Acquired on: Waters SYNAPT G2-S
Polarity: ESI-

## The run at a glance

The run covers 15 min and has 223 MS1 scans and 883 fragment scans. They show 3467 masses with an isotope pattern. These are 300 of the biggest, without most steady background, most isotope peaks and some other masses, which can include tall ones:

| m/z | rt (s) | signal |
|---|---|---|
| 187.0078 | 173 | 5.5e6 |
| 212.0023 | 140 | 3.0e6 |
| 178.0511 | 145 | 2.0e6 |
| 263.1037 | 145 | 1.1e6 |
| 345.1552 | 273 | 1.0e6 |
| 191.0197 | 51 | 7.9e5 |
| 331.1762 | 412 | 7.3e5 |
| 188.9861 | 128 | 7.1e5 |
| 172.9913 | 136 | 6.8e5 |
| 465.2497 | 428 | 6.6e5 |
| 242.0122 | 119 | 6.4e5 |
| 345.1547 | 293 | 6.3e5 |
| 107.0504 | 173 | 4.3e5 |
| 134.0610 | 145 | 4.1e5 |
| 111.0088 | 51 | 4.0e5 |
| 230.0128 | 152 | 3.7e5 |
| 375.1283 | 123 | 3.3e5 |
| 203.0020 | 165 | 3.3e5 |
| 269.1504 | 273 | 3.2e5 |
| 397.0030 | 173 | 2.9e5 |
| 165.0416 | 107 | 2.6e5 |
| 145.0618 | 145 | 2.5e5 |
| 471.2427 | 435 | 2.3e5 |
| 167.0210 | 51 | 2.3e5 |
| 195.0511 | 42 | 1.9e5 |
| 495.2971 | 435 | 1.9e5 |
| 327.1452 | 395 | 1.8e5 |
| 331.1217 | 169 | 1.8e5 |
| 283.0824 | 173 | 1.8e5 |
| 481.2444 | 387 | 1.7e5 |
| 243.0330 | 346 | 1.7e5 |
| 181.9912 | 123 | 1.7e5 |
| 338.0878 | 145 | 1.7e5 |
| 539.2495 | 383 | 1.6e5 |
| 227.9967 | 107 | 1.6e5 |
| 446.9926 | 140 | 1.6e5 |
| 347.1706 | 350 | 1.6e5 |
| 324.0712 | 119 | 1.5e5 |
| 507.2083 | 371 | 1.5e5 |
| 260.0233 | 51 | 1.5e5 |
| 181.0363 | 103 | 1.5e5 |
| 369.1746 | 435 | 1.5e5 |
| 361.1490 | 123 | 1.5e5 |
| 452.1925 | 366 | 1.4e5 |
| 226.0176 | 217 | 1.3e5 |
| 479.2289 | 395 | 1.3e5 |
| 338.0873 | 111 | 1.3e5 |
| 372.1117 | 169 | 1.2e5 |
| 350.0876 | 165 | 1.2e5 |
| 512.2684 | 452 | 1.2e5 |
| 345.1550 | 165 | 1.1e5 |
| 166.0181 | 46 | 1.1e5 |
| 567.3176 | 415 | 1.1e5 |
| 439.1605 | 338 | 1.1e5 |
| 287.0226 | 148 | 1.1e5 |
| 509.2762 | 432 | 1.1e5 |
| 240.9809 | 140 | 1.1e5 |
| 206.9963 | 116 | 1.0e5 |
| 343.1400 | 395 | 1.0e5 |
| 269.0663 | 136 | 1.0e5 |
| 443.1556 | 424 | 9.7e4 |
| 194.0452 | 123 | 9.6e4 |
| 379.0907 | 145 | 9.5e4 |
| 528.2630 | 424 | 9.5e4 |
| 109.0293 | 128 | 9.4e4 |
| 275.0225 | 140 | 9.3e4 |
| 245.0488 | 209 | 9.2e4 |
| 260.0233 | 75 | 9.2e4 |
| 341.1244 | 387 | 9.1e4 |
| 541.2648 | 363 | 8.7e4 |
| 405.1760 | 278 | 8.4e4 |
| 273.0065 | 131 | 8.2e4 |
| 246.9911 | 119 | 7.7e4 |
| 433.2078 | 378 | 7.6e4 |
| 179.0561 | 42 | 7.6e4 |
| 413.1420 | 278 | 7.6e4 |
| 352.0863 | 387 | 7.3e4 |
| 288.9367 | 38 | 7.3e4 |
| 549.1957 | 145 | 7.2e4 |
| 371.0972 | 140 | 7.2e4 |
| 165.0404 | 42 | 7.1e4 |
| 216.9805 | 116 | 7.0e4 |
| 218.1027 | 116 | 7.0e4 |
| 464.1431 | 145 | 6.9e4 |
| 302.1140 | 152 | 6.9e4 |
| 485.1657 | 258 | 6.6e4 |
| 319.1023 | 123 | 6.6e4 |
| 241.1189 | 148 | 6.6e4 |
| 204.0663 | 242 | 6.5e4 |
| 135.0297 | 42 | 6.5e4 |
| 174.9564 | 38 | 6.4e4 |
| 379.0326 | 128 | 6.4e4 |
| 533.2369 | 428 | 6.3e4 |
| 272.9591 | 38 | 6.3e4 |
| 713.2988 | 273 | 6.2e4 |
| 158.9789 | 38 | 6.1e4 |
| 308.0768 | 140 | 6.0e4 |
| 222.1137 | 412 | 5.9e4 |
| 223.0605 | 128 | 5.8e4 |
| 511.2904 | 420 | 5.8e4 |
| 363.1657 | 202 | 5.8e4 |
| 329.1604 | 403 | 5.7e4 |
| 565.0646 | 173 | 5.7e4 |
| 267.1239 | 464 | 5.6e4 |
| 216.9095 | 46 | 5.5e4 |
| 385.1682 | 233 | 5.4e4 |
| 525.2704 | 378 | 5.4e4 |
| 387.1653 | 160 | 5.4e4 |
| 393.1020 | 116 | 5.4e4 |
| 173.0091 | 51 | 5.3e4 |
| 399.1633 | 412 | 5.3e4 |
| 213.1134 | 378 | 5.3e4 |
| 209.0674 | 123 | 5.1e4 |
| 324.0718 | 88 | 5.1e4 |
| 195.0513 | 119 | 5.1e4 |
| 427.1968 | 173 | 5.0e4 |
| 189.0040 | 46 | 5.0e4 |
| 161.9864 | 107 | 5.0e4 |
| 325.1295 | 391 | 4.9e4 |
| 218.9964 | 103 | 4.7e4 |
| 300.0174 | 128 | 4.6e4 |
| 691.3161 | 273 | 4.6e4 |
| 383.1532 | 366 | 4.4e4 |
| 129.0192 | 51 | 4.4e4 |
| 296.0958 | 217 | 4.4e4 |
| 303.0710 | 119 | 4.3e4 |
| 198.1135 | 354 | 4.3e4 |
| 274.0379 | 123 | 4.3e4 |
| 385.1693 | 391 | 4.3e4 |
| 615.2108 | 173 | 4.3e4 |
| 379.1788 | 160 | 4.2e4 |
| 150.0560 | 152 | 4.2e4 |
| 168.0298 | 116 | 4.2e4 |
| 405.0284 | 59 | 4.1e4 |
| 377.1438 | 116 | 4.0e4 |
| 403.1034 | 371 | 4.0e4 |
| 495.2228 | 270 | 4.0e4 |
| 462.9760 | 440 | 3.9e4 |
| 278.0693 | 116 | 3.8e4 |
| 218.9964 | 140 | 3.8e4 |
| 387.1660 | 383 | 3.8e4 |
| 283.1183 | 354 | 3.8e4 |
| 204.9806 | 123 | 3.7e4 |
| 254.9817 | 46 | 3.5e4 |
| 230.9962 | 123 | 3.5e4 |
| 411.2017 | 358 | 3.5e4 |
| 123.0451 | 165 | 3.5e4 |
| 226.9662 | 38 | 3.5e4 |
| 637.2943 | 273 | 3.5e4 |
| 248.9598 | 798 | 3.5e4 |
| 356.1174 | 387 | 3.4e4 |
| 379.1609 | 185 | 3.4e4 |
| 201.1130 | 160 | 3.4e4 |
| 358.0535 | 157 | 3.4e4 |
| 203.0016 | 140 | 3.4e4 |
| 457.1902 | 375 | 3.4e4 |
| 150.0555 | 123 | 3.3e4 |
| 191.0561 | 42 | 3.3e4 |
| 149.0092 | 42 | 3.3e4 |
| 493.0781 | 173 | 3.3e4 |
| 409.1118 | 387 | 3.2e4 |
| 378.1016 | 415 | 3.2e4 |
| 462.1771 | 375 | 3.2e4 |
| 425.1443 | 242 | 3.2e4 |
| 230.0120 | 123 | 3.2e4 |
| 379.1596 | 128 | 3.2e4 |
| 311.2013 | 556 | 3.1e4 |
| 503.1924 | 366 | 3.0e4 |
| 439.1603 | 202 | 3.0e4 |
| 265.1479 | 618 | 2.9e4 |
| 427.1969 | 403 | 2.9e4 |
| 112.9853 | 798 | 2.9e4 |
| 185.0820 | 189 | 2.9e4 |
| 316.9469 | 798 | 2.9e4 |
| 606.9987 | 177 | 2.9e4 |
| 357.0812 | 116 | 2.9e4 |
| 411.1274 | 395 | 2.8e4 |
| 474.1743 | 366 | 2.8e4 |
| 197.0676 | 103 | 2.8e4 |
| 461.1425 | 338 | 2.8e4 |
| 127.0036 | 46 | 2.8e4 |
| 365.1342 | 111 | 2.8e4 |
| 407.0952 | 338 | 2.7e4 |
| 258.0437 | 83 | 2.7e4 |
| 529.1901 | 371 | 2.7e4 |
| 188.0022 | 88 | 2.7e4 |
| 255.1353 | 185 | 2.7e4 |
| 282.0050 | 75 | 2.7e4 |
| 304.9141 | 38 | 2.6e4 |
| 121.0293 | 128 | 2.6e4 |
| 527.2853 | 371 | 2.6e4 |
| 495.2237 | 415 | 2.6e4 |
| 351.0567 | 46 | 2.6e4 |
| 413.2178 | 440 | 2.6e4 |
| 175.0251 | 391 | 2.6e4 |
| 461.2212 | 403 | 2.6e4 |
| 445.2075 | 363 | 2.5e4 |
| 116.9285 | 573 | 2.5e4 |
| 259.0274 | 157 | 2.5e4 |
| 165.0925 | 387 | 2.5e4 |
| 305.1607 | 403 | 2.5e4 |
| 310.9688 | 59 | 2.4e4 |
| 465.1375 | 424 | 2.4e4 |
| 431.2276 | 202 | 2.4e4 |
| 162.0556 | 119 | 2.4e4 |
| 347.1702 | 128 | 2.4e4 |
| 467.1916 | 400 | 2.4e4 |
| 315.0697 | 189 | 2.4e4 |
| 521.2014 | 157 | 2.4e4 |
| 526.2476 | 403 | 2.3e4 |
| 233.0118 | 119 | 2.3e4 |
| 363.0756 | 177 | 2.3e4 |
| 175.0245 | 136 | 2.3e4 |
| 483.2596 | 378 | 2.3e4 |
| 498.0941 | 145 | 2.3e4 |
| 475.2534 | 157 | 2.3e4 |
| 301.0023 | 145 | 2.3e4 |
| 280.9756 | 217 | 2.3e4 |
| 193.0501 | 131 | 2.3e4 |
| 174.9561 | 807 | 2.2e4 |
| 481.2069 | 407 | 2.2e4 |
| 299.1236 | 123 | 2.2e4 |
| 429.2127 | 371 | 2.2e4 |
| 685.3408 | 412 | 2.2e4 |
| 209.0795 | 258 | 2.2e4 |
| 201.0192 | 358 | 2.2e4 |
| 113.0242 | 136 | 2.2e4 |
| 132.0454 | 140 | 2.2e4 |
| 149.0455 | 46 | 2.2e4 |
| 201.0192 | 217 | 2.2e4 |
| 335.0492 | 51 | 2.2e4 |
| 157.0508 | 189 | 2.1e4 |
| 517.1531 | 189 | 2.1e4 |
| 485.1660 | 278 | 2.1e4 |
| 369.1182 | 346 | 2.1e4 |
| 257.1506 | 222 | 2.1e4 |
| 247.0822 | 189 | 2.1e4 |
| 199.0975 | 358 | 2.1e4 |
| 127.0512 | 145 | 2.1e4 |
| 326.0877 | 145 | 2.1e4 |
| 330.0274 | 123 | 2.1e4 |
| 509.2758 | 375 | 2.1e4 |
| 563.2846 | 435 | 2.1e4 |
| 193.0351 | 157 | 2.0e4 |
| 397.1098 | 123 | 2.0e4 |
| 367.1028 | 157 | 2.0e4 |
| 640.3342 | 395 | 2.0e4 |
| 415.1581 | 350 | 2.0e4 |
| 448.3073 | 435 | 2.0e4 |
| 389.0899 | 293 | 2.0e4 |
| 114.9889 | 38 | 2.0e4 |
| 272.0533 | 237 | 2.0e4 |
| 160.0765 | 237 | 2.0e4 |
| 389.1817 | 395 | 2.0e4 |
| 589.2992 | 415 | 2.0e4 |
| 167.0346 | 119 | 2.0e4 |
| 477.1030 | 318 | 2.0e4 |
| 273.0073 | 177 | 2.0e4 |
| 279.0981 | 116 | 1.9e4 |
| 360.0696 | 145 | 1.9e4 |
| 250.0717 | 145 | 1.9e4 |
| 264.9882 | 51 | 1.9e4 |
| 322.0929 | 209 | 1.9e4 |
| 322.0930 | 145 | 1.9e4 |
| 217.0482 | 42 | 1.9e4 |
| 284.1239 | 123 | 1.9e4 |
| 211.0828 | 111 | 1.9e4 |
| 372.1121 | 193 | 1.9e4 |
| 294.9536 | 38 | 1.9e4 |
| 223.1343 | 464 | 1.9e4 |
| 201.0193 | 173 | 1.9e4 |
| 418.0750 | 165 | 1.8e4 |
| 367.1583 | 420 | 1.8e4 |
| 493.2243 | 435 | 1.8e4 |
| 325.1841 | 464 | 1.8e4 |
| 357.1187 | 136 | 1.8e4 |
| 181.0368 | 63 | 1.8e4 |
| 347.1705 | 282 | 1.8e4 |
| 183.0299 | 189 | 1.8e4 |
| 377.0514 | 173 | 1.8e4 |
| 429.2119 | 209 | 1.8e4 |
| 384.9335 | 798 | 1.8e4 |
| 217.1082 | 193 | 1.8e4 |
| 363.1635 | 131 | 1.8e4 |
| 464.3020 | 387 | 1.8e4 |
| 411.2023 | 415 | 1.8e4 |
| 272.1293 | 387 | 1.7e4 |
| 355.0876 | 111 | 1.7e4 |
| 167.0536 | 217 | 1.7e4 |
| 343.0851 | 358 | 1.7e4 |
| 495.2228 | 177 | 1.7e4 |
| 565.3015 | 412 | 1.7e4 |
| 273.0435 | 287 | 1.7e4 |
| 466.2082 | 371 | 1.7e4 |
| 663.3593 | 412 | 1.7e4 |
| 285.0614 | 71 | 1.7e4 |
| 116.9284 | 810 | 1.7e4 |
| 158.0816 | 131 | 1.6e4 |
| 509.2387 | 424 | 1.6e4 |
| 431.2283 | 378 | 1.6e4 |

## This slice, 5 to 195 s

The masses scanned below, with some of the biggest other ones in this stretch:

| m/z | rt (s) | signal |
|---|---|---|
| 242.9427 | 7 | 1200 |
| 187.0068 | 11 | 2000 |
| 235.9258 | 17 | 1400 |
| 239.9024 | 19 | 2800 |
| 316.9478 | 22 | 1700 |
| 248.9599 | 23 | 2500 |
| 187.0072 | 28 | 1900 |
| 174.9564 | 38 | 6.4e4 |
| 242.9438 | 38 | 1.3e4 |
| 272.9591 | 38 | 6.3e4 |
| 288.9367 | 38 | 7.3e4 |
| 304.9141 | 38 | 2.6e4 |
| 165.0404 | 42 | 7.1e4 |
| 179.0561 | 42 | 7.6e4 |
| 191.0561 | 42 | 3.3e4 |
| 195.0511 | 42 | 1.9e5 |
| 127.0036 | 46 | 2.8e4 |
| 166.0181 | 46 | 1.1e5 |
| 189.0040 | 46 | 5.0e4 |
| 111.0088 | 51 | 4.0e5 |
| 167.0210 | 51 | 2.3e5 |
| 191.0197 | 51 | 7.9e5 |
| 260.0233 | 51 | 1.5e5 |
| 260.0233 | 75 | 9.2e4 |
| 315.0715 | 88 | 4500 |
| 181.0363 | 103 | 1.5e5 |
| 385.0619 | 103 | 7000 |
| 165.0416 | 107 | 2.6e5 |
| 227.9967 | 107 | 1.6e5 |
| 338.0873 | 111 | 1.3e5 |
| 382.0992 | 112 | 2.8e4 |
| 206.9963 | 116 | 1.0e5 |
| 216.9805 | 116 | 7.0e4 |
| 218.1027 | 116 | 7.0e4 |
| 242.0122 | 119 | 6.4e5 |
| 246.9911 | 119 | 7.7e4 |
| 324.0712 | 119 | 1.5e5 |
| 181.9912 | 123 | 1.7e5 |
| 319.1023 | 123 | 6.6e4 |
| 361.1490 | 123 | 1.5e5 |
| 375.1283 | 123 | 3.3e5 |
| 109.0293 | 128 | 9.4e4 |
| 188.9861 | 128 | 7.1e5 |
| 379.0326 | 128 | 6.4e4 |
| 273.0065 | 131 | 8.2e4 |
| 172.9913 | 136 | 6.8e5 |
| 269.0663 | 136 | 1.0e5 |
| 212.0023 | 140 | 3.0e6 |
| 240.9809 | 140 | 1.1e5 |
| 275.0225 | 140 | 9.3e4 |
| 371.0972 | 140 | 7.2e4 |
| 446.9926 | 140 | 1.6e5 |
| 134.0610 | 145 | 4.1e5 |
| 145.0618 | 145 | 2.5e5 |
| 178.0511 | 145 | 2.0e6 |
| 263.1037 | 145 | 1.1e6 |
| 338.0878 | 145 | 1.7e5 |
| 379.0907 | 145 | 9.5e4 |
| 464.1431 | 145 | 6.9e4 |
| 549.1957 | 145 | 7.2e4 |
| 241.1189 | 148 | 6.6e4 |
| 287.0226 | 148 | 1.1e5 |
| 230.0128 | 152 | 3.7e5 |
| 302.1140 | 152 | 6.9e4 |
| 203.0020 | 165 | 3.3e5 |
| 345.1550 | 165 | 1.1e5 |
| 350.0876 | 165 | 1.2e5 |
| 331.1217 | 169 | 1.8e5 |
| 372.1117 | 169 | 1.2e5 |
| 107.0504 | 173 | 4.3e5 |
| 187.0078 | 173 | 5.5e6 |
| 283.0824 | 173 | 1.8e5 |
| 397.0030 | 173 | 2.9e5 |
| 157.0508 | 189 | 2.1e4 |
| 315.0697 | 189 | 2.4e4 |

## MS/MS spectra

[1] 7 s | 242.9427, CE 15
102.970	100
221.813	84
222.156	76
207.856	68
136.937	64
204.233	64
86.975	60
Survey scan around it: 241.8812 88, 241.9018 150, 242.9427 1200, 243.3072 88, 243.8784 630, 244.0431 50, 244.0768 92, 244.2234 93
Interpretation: Reads as inorganic or metal-containing ion. A better scan would help confirm this.

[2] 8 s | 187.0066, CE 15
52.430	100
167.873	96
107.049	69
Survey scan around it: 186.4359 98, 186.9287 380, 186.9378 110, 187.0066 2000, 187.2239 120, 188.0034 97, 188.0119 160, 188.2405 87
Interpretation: Composition C7H7O4S-; not identified further. A better scan would help confirm this. Some main peaks are unassigned, so the spectrum may be mixed.

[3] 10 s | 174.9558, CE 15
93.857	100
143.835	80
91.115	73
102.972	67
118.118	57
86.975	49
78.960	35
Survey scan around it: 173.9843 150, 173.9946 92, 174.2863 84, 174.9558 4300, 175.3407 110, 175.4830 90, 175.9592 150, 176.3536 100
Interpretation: Reads as inorganic or metal-containing ion. A better scan would help confirm this.

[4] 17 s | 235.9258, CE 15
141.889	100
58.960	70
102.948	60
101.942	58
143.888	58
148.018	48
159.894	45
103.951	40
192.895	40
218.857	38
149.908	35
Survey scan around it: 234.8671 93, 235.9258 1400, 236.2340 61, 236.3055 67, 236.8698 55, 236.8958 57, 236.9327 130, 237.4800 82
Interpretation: Reads as inorganic or metal-containing ion. A better scan would help confirm this.

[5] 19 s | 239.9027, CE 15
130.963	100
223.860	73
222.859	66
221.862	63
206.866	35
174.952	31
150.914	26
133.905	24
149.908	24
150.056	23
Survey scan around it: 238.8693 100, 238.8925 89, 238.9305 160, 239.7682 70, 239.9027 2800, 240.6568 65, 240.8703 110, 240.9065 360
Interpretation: Reads as inorganic or metal-containing ion. A better scan would help confirm this.

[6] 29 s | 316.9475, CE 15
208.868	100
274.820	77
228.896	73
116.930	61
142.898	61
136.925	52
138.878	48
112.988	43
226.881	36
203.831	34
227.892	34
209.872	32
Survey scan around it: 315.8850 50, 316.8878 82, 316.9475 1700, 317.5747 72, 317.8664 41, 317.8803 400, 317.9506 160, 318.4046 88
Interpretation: Reads as inorganic or metal-containing ion. A better scan would help confirm this.

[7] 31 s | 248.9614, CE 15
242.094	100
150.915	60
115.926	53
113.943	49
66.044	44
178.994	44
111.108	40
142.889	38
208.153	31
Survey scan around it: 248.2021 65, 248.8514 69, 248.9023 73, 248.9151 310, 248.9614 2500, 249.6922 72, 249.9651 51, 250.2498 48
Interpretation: Reads as inorganic or metal-containing ion. A better scan would help confirm this.

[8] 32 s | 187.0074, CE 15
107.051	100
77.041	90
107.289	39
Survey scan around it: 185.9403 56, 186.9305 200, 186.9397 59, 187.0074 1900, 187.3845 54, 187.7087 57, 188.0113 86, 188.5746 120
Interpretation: Ion C7H7O4S-, likely [M-H]- of C7H8O4S; structure open.
Possible structures for C7H8O4S [M-H]- (probability): p-Cresol sulfate, Cc1ccc(OS(=O)(=O)O)cc1 (0.13) | something else (0.87)
Peak assignments: m/z 77.041 C6H5- (loss of CH2O4S) | m/z 107.051 C7H7O- (loss of SO3)

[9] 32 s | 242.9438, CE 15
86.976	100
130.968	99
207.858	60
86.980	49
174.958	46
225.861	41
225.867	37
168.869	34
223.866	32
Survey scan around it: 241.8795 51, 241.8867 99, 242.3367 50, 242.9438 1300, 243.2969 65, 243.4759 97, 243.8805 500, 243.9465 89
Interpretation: Reads as inorganic or metal-containing ion. A better scan would help confirm this.

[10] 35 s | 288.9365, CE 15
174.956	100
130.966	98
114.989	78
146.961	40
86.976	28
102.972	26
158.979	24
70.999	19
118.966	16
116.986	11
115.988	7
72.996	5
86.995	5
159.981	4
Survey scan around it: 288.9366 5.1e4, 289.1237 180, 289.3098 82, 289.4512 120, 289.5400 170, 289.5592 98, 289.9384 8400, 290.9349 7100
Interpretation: Reads as inorganic or metal-containing ion.

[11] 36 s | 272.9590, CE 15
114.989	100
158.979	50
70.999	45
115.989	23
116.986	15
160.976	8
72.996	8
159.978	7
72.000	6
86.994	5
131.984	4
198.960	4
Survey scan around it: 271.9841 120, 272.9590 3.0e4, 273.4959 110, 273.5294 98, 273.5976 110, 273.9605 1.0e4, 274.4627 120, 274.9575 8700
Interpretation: Reads as inorganic or metal-containing ion. A better scan would help confirm this.

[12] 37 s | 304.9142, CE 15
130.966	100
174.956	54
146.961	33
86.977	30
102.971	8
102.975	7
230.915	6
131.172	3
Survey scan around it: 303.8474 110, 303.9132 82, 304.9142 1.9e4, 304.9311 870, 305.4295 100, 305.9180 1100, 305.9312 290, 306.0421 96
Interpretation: Reads as inorganic or metal-containing ion.

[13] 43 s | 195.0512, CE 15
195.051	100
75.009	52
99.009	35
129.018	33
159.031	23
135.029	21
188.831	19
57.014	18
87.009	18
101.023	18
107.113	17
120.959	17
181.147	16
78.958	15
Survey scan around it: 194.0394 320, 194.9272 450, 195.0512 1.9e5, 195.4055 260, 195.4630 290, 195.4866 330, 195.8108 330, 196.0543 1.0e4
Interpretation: Composition C6H11O7-; not identified further. Some main peaks are unassigned, so the spectrum may be mixed.

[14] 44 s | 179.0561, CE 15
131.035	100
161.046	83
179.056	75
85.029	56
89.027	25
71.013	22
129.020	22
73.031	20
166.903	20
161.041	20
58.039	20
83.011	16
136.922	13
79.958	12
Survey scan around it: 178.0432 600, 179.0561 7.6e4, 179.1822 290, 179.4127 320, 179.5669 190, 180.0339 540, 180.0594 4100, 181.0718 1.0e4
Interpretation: Ion C6H11O6-, likely [M-H]- of C6H12O6; structure open.
Peak assignments: m/z 71.013 C3H3O2- (loss of C3H8O4) | m/z 73.031 C3H5O2- (loss of C3H6O4) | m/z 85.029 C4H5O2- (loss of C2H6O4) | m/z 129.020 C5H5O4- | m/z 131.035 C5H7O4- (loss of CH4O2) | m/z 161.046 C6H9O5- (loss of H2O) | m/z 179.056 C6H11O6- precursor

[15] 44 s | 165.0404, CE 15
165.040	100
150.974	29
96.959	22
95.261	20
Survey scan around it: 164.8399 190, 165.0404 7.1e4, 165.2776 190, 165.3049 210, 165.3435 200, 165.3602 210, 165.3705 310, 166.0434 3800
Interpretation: Composition C5H9O6-; not identified further. A better scan would help confirm this.

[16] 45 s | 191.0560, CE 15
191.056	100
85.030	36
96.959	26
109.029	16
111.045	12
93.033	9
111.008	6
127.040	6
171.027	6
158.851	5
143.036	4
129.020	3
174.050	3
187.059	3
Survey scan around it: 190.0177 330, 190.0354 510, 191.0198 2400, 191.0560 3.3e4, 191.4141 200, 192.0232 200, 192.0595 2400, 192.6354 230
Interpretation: [M-H]- of C7H12O6; best candidate, uncertain: Quinic acid, O=C(O)C1(O)CC(O)C(O)C(O)C1.
Possible structures for C7H12O6 [M-H]- (probability): Quinic acid, O=C(O)C1(O)CC(O)C(O)C(O)C1 (0.56) | 2,3,4,5-tetrahydroxycyclohexane-1-carboxylic acid, O=C(O)C1CC(O)C(O)C(O)C1O (0.06) | 3,4,6-trihydroxy-6-methyloxane-2-carboxylic acid, CC1(O)CC(O)C(O)C(C(=O)O)O1 (0.05) | something else (0.33)
Peak assignments: m/z 85.030 C4H5O2- (loss of C3H6O4) | m/z 109.029 C6H5O2- | m/z 111.008 C5H3O3- | m/z 111.045 C6H7O2- (loss of CH4O4) | m/z 127.040 C6H7O3- (loss of CH2O2 + H2O) | m/z 129.020 C5H5O4- (loss of C2H6O2) | m/z 143.036 C6H7O4- (loss of CH4O2) | m/z 191.056 C7H11O6- precursor

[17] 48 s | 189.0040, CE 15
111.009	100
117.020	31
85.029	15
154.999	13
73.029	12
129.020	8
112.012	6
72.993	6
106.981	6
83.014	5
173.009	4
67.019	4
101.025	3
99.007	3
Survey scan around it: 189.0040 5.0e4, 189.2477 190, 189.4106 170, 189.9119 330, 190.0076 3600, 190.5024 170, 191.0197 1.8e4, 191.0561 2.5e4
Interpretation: Ion C6H5O7-, likely [M-H]- of C6H6O7; structure open.
Possible structures for C6H6O7 [M-H]- (probability): 2-[3-(carboxymethyl)-4-oxodioxetan-3-yl]acetic acid, O=C(O)CC1(CC(=O)O)OOC1=O (0.19) | 5-hydroxy-3,7-dioxodioxepane-5-carboxylic acid, O=C1CC(O)(C(=O)O)CC(=O)OO1 (0.14) | 3-(carboxymethyl)-5-oxodioxolane-3-carboxylic acid, O=C(O)CC1(C(=O)O)CC(=O)OO1 (0.06) | 2-[(4S)-4-hydroxy-3,6-dioxodioxan-4-yl]acetic acid, O=C(O)CC1(O)CC(=O)OOC1=O (0.05) | something else (0.56)
Peak assignments: m/z 72.993 C2HO3- (loss of C4H4O4) | m/z 73.029 C3H5O2- (loss of C3O5) | m/z 83.014 C4H3O2- (loss of C2H2O5) | m/z 111.009 C5H3O3- (loss of CH2O4) | m/z 117.020 C4H5O4- (loss of C2O3)

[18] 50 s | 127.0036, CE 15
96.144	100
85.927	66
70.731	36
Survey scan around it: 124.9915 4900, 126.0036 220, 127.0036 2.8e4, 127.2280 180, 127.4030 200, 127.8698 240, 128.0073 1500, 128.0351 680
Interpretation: Best ion formula, uncertain: C5H3O4-. Another ion of the same compound would help confirm this. Some main peaks are unassigned, so the spectrum may be mixed.

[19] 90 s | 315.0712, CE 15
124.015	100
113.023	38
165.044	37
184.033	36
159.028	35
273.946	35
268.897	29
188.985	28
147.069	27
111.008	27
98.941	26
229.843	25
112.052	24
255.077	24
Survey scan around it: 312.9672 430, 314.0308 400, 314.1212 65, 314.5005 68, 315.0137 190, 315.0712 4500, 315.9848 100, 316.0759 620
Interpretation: Best ion formula, uncertain: C13H15O9-. Some main peaks are unassigned, so the spectrum may be mixed.

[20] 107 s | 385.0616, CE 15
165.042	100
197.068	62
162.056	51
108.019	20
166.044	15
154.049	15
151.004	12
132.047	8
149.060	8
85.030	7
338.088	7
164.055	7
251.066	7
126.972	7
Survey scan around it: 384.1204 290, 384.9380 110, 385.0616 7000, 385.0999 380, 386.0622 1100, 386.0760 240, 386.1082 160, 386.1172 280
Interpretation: Composition C12H10N8NaO6-; not identified further. Another ion of the same compound would help confirm this.
Peak assignments: m/z 85.030 C4H5O2-

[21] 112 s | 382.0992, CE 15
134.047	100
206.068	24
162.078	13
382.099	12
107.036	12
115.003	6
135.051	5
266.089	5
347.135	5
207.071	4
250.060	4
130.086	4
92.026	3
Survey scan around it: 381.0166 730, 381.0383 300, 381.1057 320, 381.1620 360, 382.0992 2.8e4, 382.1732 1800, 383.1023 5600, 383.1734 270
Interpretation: Level 3: C14H17N5O8 | [M-H]- | S-N6-succinyladenosine or isomer | C(CC(=O)O)(Nc1ncnc2c1ncn2C1OC(CO)C(O)C1O)C(=O)O.
Peak assignments: m/z 115.003 C4H3O4- | m/z 206.068 C8H8N5O2- (loss of C6H8O6) | m/z 250.060 C9H8N5O4- (loss of C5H8O4) | m/z 382.099 C14H16N5O8- precursor

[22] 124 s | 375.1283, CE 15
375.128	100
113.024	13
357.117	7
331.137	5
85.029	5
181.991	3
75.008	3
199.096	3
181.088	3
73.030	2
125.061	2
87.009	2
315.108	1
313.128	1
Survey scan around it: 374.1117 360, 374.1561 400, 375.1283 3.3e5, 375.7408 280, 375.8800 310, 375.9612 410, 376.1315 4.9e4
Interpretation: Composition C16H23O10-; not identified further.
Peak assignments: m/z 73.030 C3H5O2- | m/z 75.008 C2H3O3- | m/z 85.029 C4H5O2- | m/z 87.009 C3H3O3- | m/z 113.024 C5H5O3- | m/z 125.061 C7H9O2- | m/z 181.088 C10H13O3- (loss of C6H10O7) | m/z 199.096 C10H15O4- (loss of C6H8O6) | m/z 313.128 C15H21O7- (loss of CH2O3) | m/z 315.108 C14H19O8- (loss of C2H4O2) | m/z 357.117 C16H21O9- (loss of H2O) | m/z 375.128 C16H23O10- precursor

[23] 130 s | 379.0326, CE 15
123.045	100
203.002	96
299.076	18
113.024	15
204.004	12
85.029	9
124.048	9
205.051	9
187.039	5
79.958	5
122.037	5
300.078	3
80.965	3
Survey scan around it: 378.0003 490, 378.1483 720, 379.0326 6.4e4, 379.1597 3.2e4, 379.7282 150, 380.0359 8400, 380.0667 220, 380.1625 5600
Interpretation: Ion C13H15O11S-, likely [M-H]- of C13H16O11S; structure open. Class: Organooxygen compounds.
Peak assignments: m/z 85.029 C4H5O2- | m/z 113.024 C5H5O3- | m/z 123.045 C7H7O2- | m/z 187.039 C11H7O3- | m/z 203.002 C7H7O5S- (loss of C6H8O6) | m/z 205.051 C11H9O4- (loss of C2H6O7S) | m/z 299.076 C13H15O8- (loss of SO3)

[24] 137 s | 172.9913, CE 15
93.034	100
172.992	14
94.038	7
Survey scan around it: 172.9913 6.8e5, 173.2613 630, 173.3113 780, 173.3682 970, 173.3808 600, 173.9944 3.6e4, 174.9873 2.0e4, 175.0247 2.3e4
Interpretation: Composition C6H5O4S-; not identified further.
Peak assignments: m/z 93.034 C6H5O- (loss of SO3) | m/z 172.992 C6H5O4S- precursor

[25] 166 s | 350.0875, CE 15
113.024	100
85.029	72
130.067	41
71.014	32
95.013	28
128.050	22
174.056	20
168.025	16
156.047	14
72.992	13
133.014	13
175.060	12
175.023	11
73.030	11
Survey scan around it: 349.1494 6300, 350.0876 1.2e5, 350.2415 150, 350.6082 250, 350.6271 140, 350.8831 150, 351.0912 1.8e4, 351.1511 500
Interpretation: Ion C16H16NO8-, likely [M-H]- of C16H17NO8; structure open.
Possible structures for C16H17NO8 [M-H]- (probability): Indolylacetylglucuronide, O=C(Cc1c[nH]c2ccccc12)OC1OC(C(=O)O)C(O)C(O)C1O (0.13) | something else (0.87)
Peak assignments: m/z 71.014 C3H3O2- | m/z 72.992 C2HO3- | m/z 73.030 C3H5O2- | m/z 85.029 C4H5O2- | m/z 95.013 C5H3O2- | m/z 113.024 C5H5O3- | m/z 128.050 C9H6N- | m/z 130.067 C9H8N- | m/z 133.014 C4H5O5- | m/z 156.047 C10H6NO- (loss of C6H10O7) | m/z 174.056 C10H8NO2- (loss of C6H8O6)

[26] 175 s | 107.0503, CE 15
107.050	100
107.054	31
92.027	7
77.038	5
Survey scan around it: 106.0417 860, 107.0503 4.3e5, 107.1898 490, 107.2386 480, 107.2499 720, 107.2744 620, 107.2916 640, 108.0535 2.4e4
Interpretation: Composition C7H7O-; not identified further.

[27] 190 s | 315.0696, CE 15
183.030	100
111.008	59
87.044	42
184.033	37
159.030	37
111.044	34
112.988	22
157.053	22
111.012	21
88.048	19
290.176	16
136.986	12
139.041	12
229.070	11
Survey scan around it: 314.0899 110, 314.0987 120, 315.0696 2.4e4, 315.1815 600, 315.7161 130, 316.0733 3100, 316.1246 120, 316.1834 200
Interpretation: Neutral losses: C3H2O3 to 229.070.

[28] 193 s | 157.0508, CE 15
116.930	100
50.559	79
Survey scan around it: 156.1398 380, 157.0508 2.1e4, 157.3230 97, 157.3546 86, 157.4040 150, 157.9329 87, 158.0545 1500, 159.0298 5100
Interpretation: Best ion formula, uncertain: C7H9O4-. A better scan would help confirm this. Some main peaks are unassigned, so the spectrum may be mixed.

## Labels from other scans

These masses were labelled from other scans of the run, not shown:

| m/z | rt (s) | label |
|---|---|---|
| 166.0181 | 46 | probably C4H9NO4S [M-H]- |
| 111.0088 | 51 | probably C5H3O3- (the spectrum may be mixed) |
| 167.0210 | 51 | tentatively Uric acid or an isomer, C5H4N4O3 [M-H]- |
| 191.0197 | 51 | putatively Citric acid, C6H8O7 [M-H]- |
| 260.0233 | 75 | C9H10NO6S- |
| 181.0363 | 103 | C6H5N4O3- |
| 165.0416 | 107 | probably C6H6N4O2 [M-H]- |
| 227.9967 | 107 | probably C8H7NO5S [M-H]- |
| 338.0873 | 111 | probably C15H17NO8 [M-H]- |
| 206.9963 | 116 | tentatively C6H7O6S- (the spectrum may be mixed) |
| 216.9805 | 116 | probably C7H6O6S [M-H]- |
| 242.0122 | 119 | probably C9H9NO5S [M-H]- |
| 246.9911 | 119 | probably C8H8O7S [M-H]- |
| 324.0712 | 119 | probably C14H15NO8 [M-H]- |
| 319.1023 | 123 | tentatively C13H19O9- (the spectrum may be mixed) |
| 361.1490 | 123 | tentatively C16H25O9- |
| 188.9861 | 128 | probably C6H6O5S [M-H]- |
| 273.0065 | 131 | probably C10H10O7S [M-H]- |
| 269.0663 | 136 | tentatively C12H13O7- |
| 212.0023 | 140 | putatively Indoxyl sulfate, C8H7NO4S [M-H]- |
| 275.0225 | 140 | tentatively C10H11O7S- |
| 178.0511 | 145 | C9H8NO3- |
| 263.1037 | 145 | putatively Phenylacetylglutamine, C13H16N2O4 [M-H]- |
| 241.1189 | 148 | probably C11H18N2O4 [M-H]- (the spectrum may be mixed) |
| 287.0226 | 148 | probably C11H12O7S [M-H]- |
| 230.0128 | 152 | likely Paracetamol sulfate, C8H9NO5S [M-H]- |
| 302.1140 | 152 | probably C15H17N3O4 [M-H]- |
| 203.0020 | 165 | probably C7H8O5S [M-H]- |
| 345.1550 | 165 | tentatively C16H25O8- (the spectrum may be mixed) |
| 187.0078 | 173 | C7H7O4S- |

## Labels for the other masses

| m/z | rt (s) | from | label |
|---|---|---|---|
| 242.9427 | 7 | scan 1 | probably an inorganic or metal-containing ion |
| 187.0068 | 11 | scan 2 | probably C7H7O4S- (the spectrum may be mixed) |
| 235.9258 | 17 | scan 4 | probably an inorganic or metal-containing ion |
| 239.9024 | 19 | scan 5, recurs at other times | probably an inorganic or metal-containing ion (perhaps background, or a peak's tail) |
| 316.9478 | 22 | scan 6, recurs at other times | probably an inorganic or metal-containing ion (perhaps background, or a peak's tail) |
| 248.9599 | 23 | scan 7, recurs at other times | probably an inorganic or metal-containing ion (perhaps background, or a peak's tail) |
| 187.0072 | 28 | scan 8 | probably C7H8O4S [M-H]- |
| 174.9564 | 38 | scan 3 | probably an inorganic or metal-containing ion |
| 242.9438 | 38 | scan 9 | probably an inorganic or metal-containing ion |
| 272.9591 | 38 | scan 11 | probably an inorganic or metal-containing ion |
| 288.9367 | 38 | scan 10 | probably an inorganic or metal-containing ion |
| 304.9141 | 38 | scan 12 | probably an inorganic or metal-containing ion |
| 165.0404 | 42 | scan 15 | probably C5H9O6- |
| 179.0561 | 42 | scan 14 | probably C6H12O6 [M-H]- |
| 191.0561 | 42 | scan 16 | tentatively Quinic acid, C7H12O6 [M-H]- |
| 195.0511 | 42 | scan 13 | probably C6H11O7- (the spectrum may be mixed) |
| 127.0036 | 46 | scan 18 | tentatively C5H3O4- (the spectrum may be mixed) |
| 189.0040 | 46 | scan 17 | probably C6H6O7 [M-H]- |
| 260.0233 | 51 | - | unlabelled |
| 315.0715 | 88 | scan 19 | tentatively C13H15O9- (the spectrum may be mixed) |
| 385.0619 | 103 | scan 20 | probably C12H10N8NaO6- |
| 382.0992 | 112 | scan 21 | tentatively S-N6-succinyladenosine or an isomer, C14H17N5O8 [M-H]- |
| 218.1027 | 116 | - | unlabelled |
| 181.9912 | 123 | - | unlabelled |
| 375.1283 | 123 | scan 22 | C16H23O10- |
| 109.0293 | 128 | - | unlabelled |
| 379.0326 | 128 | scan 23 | probably C13H16O11S [M-H]- |
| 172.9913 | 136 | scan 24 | C6H5O4S- |
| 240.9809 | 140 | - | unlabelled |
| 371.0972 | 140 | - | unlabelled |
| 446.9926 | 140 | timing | probably [2M+Na-2H]- of the molecule that gives 212.0023 (putatively Indoxyl sulfate) |
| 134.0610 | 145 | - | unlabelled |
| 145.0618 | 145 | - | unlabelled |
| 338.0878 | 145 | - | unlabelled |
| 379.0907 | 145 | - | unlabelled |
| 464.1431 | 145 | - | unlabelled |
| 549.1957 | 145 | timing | probably [2M+Na-2H]- of the molecule that gives 263.1037 (putatively Phenylacetylglutamine) |
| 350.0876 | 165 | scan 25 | probably C16H17NO8 [M-H]- |
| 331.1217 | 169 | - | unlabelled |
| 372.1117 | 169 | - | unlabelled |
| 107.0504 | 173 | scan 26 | C7H7O- |
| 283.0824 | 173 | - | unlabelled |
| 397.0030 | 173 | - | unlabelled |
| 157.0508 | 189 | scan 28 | tentatively C7H9O4- (the spectrum may be mixed) |
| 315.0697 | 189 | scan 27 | unlabelled |

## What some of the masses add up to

- At 140 s, 2 masses probably come from one molecule, putatively Indoxyl sulfate (C8H7NO4S): 212.0023 [M-H]- and 446.9926 [2M+Na-2H]-.
- At 145 s, 2 masses probably come from one molecule, putatively Phenylacetylglutamine (C13H16N2O4): 263.1037 [M-H]- and 549.1957 [2M+Na-2H]-.